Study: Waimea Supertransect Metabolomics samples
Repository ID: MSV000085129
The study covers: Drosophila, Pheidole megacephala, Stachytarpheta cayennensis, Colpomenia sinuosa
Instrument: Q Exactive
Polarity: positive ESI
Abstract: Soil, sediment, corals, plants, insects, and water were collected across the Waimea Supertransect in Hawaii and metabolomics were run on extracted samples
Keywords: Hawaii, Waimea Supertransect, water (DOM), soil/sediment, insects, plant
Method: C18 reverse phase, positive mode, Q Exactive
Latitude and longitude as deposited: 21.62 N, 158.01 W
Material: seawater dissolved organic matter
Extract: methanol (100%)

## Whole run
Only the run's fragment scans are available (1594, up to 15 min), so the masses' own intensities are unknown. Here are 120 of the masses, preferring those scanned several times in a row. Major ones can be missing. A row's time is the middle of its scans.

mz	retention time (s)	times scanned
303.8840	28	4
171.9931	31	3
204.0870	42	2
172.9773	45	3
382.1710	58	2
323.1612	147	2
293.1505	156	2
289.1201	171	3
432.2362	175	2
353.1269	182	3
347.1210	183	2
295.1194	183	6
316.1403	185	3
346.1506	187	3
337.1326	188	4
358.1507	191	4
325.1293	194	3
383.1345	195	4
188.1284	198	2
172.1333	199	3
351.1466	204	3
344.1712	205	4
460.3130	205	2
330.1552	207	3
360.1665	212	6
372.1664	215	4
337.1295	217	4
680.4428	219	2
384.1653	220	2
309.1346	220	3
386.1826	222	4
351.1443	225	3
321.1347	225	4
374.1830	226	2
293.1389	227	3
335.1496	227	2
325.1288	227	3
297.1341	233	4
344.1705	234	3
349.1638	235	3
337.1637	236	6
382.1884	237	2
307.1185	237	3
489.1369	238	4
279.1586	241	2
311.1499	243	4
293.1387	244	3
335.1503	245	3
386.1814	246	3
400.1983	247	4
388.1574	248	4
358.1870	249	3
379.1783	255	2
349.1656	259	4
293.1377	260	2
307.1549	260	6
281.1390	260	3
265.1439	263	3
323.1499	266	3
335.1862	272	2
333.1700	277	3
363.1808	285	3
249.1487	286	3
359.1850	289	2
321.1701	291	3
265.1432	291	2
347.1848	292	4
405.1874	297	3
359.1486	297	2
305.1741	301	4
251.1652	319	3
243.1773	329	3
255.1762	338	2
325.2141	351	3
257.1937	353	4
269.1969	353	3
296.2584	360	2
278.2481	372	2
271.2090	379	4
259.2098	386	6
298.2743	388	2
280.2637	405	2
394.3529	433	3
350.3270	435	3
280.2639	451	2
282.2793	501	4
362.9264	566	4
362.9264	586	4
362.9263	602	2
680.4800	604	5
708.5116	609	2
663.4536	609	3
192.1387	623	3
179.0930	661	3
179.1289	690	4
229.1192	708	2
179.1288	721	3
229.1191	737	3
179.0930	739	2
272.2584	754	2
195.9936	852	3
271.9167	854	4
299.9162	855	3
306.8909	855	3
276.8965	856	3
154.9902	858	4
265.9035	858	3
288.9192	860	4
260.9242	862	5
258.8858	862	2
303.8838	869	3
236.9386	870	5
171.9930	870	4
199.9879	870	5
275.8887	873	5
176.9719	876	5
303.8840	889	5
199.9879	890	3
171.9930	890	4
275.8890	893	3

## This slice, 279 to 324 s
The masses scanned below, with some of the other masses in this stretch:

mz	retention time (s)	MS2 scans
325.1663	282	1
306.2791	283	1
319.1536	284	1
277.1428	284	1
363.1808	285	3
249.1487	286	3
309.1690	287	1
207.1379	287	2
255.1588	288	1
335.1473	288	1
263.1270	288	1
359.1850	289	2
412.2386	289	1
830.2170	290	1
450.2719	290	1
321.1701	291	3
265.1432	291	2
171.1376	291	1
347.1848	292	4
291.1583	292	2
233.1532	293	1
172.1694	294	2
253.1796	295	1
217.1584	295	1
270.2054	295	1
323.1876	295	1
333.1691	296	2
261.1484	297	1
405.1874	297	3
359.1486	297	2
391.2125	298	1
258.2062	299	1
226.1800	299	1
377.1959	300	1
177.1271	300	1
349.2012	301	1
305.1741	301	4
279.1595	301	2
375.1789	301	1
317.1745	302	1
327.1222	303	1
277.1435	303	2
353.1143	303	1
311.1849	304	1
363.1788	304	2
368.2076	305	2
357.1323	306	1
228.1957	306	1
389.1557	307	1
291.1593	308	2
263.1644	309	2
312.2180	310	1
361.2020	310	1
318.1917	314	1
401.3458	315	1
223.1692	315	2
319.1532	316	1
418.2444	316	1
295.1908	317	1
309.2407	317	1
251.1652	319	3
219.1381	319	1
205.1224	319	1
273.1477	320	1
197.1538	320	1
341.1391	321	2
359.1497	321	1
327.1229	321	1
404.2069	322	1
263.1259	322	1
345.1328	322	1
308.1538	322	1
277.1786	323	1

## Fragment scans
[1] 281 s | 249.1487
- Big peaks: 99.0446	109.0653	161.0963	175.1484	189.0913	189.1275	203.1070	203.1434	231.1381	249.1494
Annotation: Ion formula C15H21O3+; adduct and structure open. (p = 1.00).
Peak formulas, by exact mass:
  99.0446 C5H7O2+
  109.0653 C7H9O+
  161.0963 C11H13O+
  175.1484 C13H19+
  189.0913 C12H13O2+
  189.1275 C13H17O+
  203.1070 C13H15O2+
  203.1434 C14H19O+
  231.1381 C15H19O2+
  249.1494 precursor
Chance of each structure for C15H20O3 [M+H]+:
  parthenolide, C=C1C(=O)OC2C1CCC(C)=CCCC1(C)OC21 (0.11)
  CC1=CCC2=C(C)C(=O)OC2OCC(C)=CCC1 (0.03)
  not listed (0.86)

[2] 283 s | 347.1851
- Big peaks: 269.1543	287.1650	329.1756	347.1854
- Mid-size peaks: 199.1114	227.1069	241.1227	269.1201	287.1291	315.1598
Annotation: Ion formula C20H27O5+; adduct and structure open. A better scan would help confirm this. (p = 0.97).
Peak formulas, by exact mass:
  199.1114 C14H15O+
  227.1069 C15H15O2+
  241.1227 C16H17O2+
  269.1201 C17H17O3+
  269.1543 C18H21O2+
  287.1291 C17H19O4+
  287.1650 C18H23O3+
  315.1598 C19H23O4+
  329.1756 C20H25O4+
  347.1854 precursor

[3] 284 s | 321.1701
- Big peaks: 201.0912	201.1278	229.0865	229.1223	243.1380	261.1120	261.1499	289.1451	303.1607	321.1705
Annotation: Ion formula C18H25O5+; adduct and structure open. (p = 0.99).
Peak formulas, by exact mass:
  201.0912 C13H13O2+
  201.1278 C14H17O+
  229.1223 C15H17O2+
  243.1380 C16H19O2+
  261.1120 C15H17O4+
  261.1499 C16H21O3+
  289.1451 C17H21O4+
  303.1607 C18H23O4+
  321.1705 precursor

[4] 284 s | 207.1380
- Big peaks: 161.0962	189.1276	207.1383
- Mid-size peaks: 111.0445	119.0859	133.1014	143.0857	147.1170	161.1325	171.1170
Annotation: Ion formula C13H19O2+; adduct and structure open. (p = 1.00).
Peak formulas, by exact mass:
  111.0445 C6H7O2+
  119.0859 C9H11+
  133.1014 C10H13+
  143.0857 C11H11+
  147.1170 C11H15+
  161.0962 C11H13O+
  161.1325 C12H17+
  171.1170 C13H15+
  189.1276 C13H17O+
  207.1383 precursor

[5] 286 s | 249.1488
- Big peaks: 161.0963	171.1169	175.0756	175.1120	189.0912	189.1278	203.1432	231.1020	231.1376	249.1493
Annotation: C15H21O3+; most likely C15H20O3 as [M+H]+. No structure assigned. (p = 0.78).
Peak formulas, by exact mass:
  161.0963 C11H13O+
  171.1169 C13H15+
  175.0756 C11H11O2+
  175.1120 C12H15O+
  189.0912 C12H13O2+
  189.1278 C13H17O+
  203.1432 C14H19O+
  231.1376 C15H19O2+
  249.1493 precursor

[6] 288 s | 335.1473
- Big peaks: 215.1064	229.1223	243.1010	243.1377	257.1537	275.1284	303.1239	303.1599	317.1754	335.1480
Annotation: Likely metal adduct ion. (p = 0.67)

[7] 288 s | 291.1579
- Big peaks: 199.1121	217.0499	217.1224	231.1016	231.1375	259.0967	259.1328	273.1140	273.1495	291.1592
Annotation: Ion formula C17H23O4+; adduct and structure open. (p = 1.00).
Peak formulas, by exact mass:
  199.1121 C14H15O+
  217.1224 C14H17O2+
  231.1016 C14H15O3+
  231.1375 C15H19O2+
  259.1328 C16H19O3+
  273.1495 C17H21O3+
  291.1592 precursor

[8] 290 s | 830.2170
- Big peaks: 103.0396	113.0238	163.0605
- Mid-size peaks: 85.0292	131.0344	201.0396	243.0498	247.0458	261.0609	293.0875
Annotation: Fragments with one fitting formula: 113.0238 C5H5O3+, 103.0396 C4H7O3+, 85.0292 C4H5O2+.

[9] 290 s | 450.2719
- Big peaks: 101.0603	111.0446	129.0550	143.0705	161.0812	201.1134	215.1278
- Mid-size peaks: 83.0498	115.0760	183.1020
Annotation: C21H40NO9+; most likely C21H36O9 as [M+NH4]+. No structure assigned. (p = 0.97).
Peak formulas, by exact mass:
  83.0498 C5H7O+
  101.0603 C5H9O2+
  111.0446 C6H7O2+
  115.0760 C6H11O2+
  129.0550 C6H9O3+
  143.0705 C7H11O3+
  161.0812 C7H13O4+
  183.1020 C10H15O3+
  201.1134 C10H17O4+
  215.1278 C11H19O4+

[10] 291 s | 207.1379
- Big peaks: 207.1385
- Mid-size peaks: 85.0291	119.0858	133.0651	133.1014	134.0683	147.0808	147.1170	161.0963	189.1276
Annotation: Ion formula C13H19O2+; adduct and structure open. (p = 0.99).
Peak formulas, by exact mass:
  85.0291 C4H5O2+
  119.0858 C9H11+
  133.0651 C9H9O+
  133.1014 C10H13+
  147.0808 C10H11O+
  147.1170 C11H15+
  161.0963 C11H13O+
  189.1276 C13H17O+
  207.1385 precursor

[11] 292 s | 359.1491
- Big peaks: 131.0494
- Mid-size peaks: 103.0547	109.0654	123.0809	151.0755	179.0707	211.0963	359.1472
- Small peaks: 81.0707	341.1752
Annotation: Ion formula C20H23O6+; adduct and structure open. (p = 1.00).
Peak formulas, by exact mass:
  103.0547 C8H7+
  109.0654 C7H9O+
  123.0809 C8H11O+
  131.0494 C9H7O+
  151.0755 C9H11O2+
  179.0707 C10H11O3+
  211.0963 C11H15O4+
  359.1472 precursor

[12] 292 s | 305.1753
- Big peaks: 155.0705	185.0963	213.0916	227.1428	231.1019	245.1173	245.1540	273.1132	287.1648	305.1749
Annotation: Ion formula C18H25O4+; adduct and structure open. (p = 1.00).
Peak formulas, by exact mass:
  155.0705 C8H11O3+
  185.0963 C13H13O+
  227.1428 C16H19O+
  231.1019 C14H15O3+
  245.1173 C15H17O3+
  245.1540 C16H21O2+
  287.1648 C18H23O3+
  305.1749 precursor

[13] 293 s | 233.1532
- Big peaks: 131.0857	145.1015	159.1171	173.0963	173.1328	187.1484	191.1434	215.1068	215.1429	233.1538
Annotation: Ion formula C15H21O2+; adduct and structure open. (p = 1.00).
Peak formulas, by exact mass:
  131.0857 C10H11+
  145.1015 C11H13+
  159.1171 C12H15+
  173.0963 C12H13O+
  173.1328 C13H17+
  187.1484 C14H19+
  191.1434 C13H19O+
  215.1429 C15H19O+
  233.1538 precursor

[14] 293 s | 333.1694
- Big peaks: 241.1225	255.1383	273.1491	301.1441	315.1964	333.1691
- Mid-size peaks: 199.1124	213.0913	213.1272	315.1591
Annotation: Ion formula C19H25O5+; adduct and structure open. (p = 1.00).
Peak formulas, by exact mass:
  199.1124 C14H15O+
  213.0913 C14H13O2+
  213.1272 C15H17O+
  241.1225 C16H17O2+
  255.1383 C17H19O2+
  273.1491 C17H21O3+
  301.1441 C18H21O4+
  315.1591 C19H23O4+
  333.1691 precursor

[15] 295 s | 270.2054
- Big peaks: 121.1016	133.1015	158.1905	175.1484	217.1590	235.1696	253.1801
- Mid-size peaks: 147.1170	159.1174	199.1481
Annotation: Ion formula C15H28NO3+; adduct and structure open. (p = 1.00).
Peak formulas, by exact mass:
  121.1016 C9H13+
  133.1015 C10H13+
  147.1170 C11H15+
  158.1905 C10H24N+
  159.1174 C12H15+
  175.1484 C13H19+
  199.1481 C15H19+
  217.1590 C15H21O+
  235.1696 C15H23O2+
  253.1801 C15H25O3+

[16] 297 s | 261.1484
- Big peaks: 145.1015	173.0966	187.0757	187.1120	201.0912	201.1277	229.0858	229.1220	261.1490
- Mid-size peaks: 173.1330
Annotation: Ion formula C16H21O3+; adduct and structure open. (p = 1.00).
Peak formulas, by exact mass:
  145.1015 C11H13+
  173.0966 C12H13O+
  173.1330 C13H17+
  187.0757 C12H11O2+
  187.1120 C13H15O+
  201.0912 C13H13O2+
  201.1277 C14H17O+
  229.1220 C15H17O2+
  261.1490 precursor

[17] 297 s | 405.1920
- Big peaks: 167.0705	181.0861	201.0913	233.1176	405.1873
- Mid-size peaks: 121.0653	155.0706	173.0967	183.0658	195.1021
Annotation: C22H28O7, [M+H]+: Fragransin B2 or an isomer (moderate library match). COc1cc(C2OC(c3cc(OC)c(O)c(OC)c3)C(C)C2C)cc(OC)c1O. (Lignans, neolignans and related compounds > Furanoid lignans).
Peak formulas, by exact mass:
  121.0653 C8H9O+
  155.0706 C8H11O3+
  167.0705 C9H11O3+
  173.0967 C12H13O+
  181.0861 C10H13O3+
  183.0658 C9H11O4+
  195.1021 C11H15O3+
  201.0913 C13H13O2+
  233.1176 C14H17O3+

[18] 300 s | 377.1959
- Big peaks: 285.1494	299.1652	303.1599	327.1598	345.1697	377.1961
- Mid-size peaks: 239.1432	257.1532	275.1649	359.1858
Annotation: Ion formula C21H29O6+; adduct and structure open. (p = 1.00).
Peak formulas, by exact mass:
  239.1432 C17H19O+
  257.1532 C17H21O2+
  275.1649 C17H23O3+
  285.1494 C18H21O3+
  299.1652 C19H23O3+
  303.1599 C18H23O4+
  327.1598 C20H23O4+
  345.1697 C20H25O5+
  359.1858 C21H27O5+
  377.1961 precursor

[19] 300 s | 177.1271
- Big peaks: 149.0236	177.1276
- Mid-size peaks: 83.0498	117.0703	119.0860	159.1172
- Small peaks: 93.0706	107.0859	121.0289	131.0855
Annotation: Ion formula C12H17O+; adduct and structure open.

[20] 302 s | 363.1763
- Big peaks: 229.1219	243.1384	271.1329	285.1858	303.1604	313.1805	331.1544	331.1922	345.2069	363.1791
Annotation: Likely calcium adduct ion: CaC18H31N2OS+. (p = 0.53)

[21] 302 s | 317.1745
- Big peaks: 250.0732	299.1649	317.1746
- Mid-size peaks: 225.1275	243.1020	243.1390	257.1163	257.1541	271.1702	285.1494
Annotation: Ion formula C19H25O4+; adduct and structure open. (p = 1.00).
Peak formulas, by exact mass:
  225.1275 C16H17O+
  243.1020 C15H15O3+
  243.1390 C16H19O2+
  257.1163 C16H17O3+
  257.1541 C17H21O2+
  271.1702 C18H23O2+
  285.1494 C18H21O3+
  299.1649 C19H23O3+
  317.1746 precursor

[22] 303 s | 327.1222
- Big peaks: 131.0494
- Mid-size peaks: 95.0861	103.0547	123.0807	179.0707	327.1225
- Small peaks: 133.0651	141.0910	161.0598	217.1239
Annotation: Ion formula C19H19O5+; adduct and structure open. (p = 0.98).
Peak formulas, by exact mass:
  95.0861 C7H11+
  103.0547 C8H7+
  123.0807 C8H11O+
  131.0494 C9H7O+
  133.0651 C9H9O+
  179.0707 C10H11O3+
  327.1225 precursor

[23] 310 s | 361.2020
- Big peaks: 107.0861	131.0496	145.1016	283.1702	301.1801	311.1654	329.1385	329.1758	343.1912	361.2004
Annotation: Ion formula C21H29O5+; adduct and structure open. (p = 0.98).
Peak formulas, by exact mass:
  107.0861 C8H11+
  131.0496 C9H7O+
  145.1016 C11H13+
  283.1702 C19H23O2+
  301.1801 C19H25O3+
  311.1654 C20H23O3+
  329.1758 C20H25O4+
  343.1912 C21H27O4+
  361.2004 precursor

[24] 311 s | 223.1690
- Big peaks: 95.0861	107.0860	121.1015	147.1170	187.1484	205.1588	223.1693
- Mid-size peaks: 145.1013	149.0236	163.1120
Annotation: Ion formula C14H23O2+; adduct and structure open. (p = 1.00).
Peak formulas, by exact mass:
  95.0861 C7H11+
  107.0860 C8H11+
  121.1015 C9H13+
  145.1013 C11H13+
  147.1170 C11H15+
  163.1120 C11H15O+
  187.1484 C14H19+
  205.1588 C14H21O+
  223.1693 precursor

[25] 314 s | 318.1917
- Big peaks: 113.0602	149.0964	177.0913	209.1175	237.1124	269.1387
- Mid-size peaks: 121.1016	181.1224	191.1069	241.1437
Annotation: C15H28NO6+; most likely C15H24O6 as [M+NH4]+. No structure assigned. (p = 1.00).
Peak formulas, by exact mass:
  113.0602 C6H9O2+
  121.1016 C9H13+
  149.0964 C10H13O+
  181.1224 C11H17O2+
  191.1069 C12H15O2+
  209.1175 C12H17O3+
  237.1124 C13H17O4+
  241.1437 C13H21O4+
  269.1387 C14H21O5+

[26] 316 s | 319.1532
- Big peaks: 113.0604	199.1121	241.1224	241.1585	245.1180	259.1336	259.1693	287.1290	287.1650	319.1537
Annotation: Ion formula C18H23O5+; adduct and structure open. (p = 0.94).
Peak formulas, by exact mass:
  113.0604 C6H9O2+
  199.1121 C14H15O+
  241.1224 C16H17O2+
  241.1585 C17H21O+
  245.1180 C15H17O3+
  259.1336 C16H19O3+
  287.1290 C17H19O4+
  319.1537 precursor

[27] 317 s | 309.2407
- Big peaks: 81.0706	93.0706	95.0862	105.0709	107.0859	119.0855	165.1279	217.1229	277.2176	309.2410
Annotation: Ion formula C19H33O3+; adduct and structure open. (p = 1.00).
Peak formulas, by exact mass:
  81.0706 C6H9+
  93.0706 C7H9+
  95.0862 C7H11+
  105.0709 C8H9+
  107.0859 C8H11+
  119.0855 C9H11+
  165.1279 C11H17O+
  277.2176 C18H29O2+
  309.2410 precursor

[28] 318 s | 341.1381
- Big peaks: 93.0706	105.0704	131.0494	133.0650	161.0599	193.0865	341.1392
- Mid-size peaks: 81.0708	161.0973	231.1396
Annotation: Ion formula C20H21O5+; adduct and structure open. (p = 0.96).
Peak formulas, by exact mass:
  81.0708 C6H9+
  93.0706 C7H9+
  105.0704 C8H9+
  131.0494 C9H7O+
  133.0650 C9H9O+
  161.0599 C10H9O2+
  161.0973 C11H13O+
  193.0865 C11H13O3+
  341.1392 precursor
Chance of each structure for C20H22O6 [M+H-H2O]+:
  COc1cc(C=CCOC(=O)C=CC2C=CC(O)=CC2)cc(OC)c1O (0.05)
  COC(=O)C1=COC(O)C2C1CC(OC(=O)C=Cc1ccccc1)C2C (in silico) (0.05)
  not listed (0.90)

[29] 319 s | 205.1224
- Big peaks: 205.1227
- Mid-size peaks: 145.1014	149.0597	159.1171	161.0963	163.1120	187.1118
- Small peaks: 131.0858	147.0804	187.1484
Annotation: Ion formula C13H17O2+; adduct and structure open. (p = 0.99).
Peak formulas, by exact mass:
  131.0858 C10H11+
  145.1014 C11H13+
  147.0804 C10H11O+
  149.0597 C9H9O2+
  159.1171 C12H15+
  161.0963 C11H13O+
  163.1120 C11H15O+
  187.1118 C13H15O+
  205.1227 precursor

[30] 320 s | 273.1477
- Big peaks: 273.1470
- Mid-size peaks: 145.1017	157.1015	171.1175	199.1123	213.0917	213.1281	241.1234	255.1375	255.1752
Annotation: C15H22NaO3+; most likely C15H22O3 as [M+Na]+. No structure assigned. This ion alone may not settle the call. (p = 0.89).
Peak formulas, by exact mass:
  145.1017 C11H13+
  157.1015 C12H13+
  171.1175 C13H15+
  199.1123 C14H15O+
  213.1281 C15H17O+
  255.1375 C15H20NaO2+
  273.1470 precursor

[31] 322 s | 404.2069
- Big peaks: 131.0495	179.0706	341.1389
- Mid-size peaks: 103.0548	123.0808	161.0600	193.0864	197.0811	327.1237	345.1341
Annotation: Ion formula C22H30NO6+; adduct and structure open. (p = 0.91).
Peak formulas, by exact mass:
  103.0548 C8H7+
  123.0808 C8H11O+
  131.0495 C9H7O+
  161.0600 C10H9O2+
  179.0706 C10H11O3+
  193.0864 C11H13O3+
  197.0811 C10H13O4+
  327.1237 C19H19O5+
  341.1389 C20H21O5+
  345.1341 C19H21O6+

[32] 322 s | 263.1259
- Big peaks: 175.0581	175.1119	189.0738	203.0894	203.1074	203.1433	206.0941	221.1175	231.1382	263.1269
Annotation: Tentative composition C15H19O4+. A better scan would help confirm this. (p = 0.84).
Peak formulas, by exact mass:
  175.1119 C12H15O+
  203.1074 C13H15O2+
  206.0941 C12H14O3+•
  221.1175 C13H17O3+
  263.1269 precursor

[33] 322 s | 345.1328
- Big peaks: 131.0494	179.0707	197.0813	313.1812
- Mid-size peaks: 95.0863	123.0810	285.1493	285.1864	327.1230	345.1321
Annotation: Tentative composition C19H21O6+. (p = 0.88).
Peak formulas, by exact mass:
  95.0863 C7H11+
  123.0810 C8H11O+
  131.0494 C9H7O+
  179.0707 C10H11O3+
  197.0813 C10H13O4+
  327.1230 C19H19O5+
  345.1321 precursor

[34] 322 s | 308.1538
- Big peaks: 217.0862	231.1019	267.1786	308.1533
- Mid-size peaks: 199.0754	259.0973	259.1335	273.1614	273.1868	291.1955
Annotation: Not annotated.

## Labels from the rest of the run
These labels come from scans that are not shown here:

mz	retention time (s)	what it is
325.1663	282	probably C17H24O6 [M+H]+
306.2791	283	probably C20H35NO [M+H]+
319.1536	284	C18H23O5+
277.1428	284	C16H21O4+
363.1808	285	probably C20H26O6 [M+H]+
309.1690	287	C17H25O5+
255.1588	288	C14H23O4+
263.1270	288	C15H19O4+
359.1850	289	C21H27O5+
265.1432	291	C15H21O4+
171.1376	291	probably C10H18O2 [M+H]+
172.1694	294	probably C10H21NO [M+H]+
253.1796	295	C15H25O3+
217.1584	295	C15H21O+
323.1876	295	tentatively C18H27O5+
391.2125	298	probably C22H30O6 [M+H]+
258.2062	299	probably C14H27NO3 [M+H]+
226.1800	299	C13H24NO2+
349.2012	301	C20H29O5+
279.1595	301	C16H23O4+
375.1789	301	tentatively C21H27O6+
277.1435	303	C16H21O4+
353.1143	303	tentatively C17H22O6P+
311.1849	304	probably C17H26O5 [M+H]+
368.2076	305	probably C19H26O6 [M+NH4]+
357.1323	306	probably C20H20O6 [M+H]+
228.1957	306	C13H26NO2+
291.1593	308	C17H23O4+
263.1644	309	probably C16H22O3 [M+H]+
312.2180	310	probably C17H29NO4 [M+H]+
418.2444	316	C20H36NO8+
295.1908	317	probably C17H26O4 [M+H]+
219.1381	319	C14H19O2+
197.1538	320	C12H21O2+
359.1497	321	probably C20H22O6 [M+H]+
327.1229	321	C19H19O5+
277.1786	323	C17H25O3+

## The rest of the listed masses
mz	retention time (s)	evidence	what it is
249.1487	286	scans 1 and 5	probably C15H20O3 [M+H]+
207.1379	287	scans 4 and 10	C13H19O2+
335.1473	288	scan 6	probably a metal adduct ion
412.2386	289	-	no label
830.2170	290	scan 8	no label
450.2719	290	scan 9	probably C21H36O9 [M+NH4]+
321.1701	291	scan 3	C18H25O5+
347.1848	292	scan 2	probably C20H27O5+
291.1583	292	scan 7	C17H23O4+
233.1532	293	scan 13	C15H21O2+
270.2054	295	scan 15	C15H28NO3+
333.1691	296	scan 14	C19H25O5+
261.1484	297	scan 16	C16H21O3+
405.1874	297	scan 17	tentatively Fragransin B2 or an isomer, C22H28O7 [M+H]+
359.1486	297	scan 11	C20H23O6+
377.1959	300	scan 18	C21H29O6+
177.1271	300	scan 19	probably C12H17O+
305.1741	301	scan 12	C18H25O4+
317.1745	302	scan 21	C19H25O4+
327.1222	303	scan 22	C19H19O5+
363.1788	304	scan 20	probably a calcium adduct ion
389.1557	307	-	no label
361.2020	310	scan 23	C21H29O5+
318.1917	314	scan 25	probably C15H24O6 [M+NH4]+
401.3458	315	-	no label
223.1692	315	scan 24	C14H23O2+
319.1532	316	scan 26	C18H23O5+
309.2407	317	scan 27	C19H33O3+
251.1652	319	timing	probably [M+H]+ of the molecule that gives 273.1477 (C15H22O3)
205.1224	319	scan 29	C13H17O2+
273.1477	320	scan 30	probably C15H22O3 [M+Na]+
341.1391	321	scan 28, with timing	probably [M+H-H2O]+ of the molecule that gives 359.1497 (C20H22O6)
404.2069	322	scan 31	C22H30NO6+
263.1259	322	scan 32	tentatively C15H19O4+
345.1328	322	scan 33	tentatively C19H21O6+
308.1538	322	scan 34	no label

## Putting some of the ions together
- At 320 s, 2 masses probably come from one molecule, C15H22O3: 273.1477 [M+Na]+ and 251.1652 [M+H]+.
- At 321 s, 2 masses probably come from one molecule, C20H22O6: 359.1497 [M+H]+ and 341.1391 [M+H-H2O]+.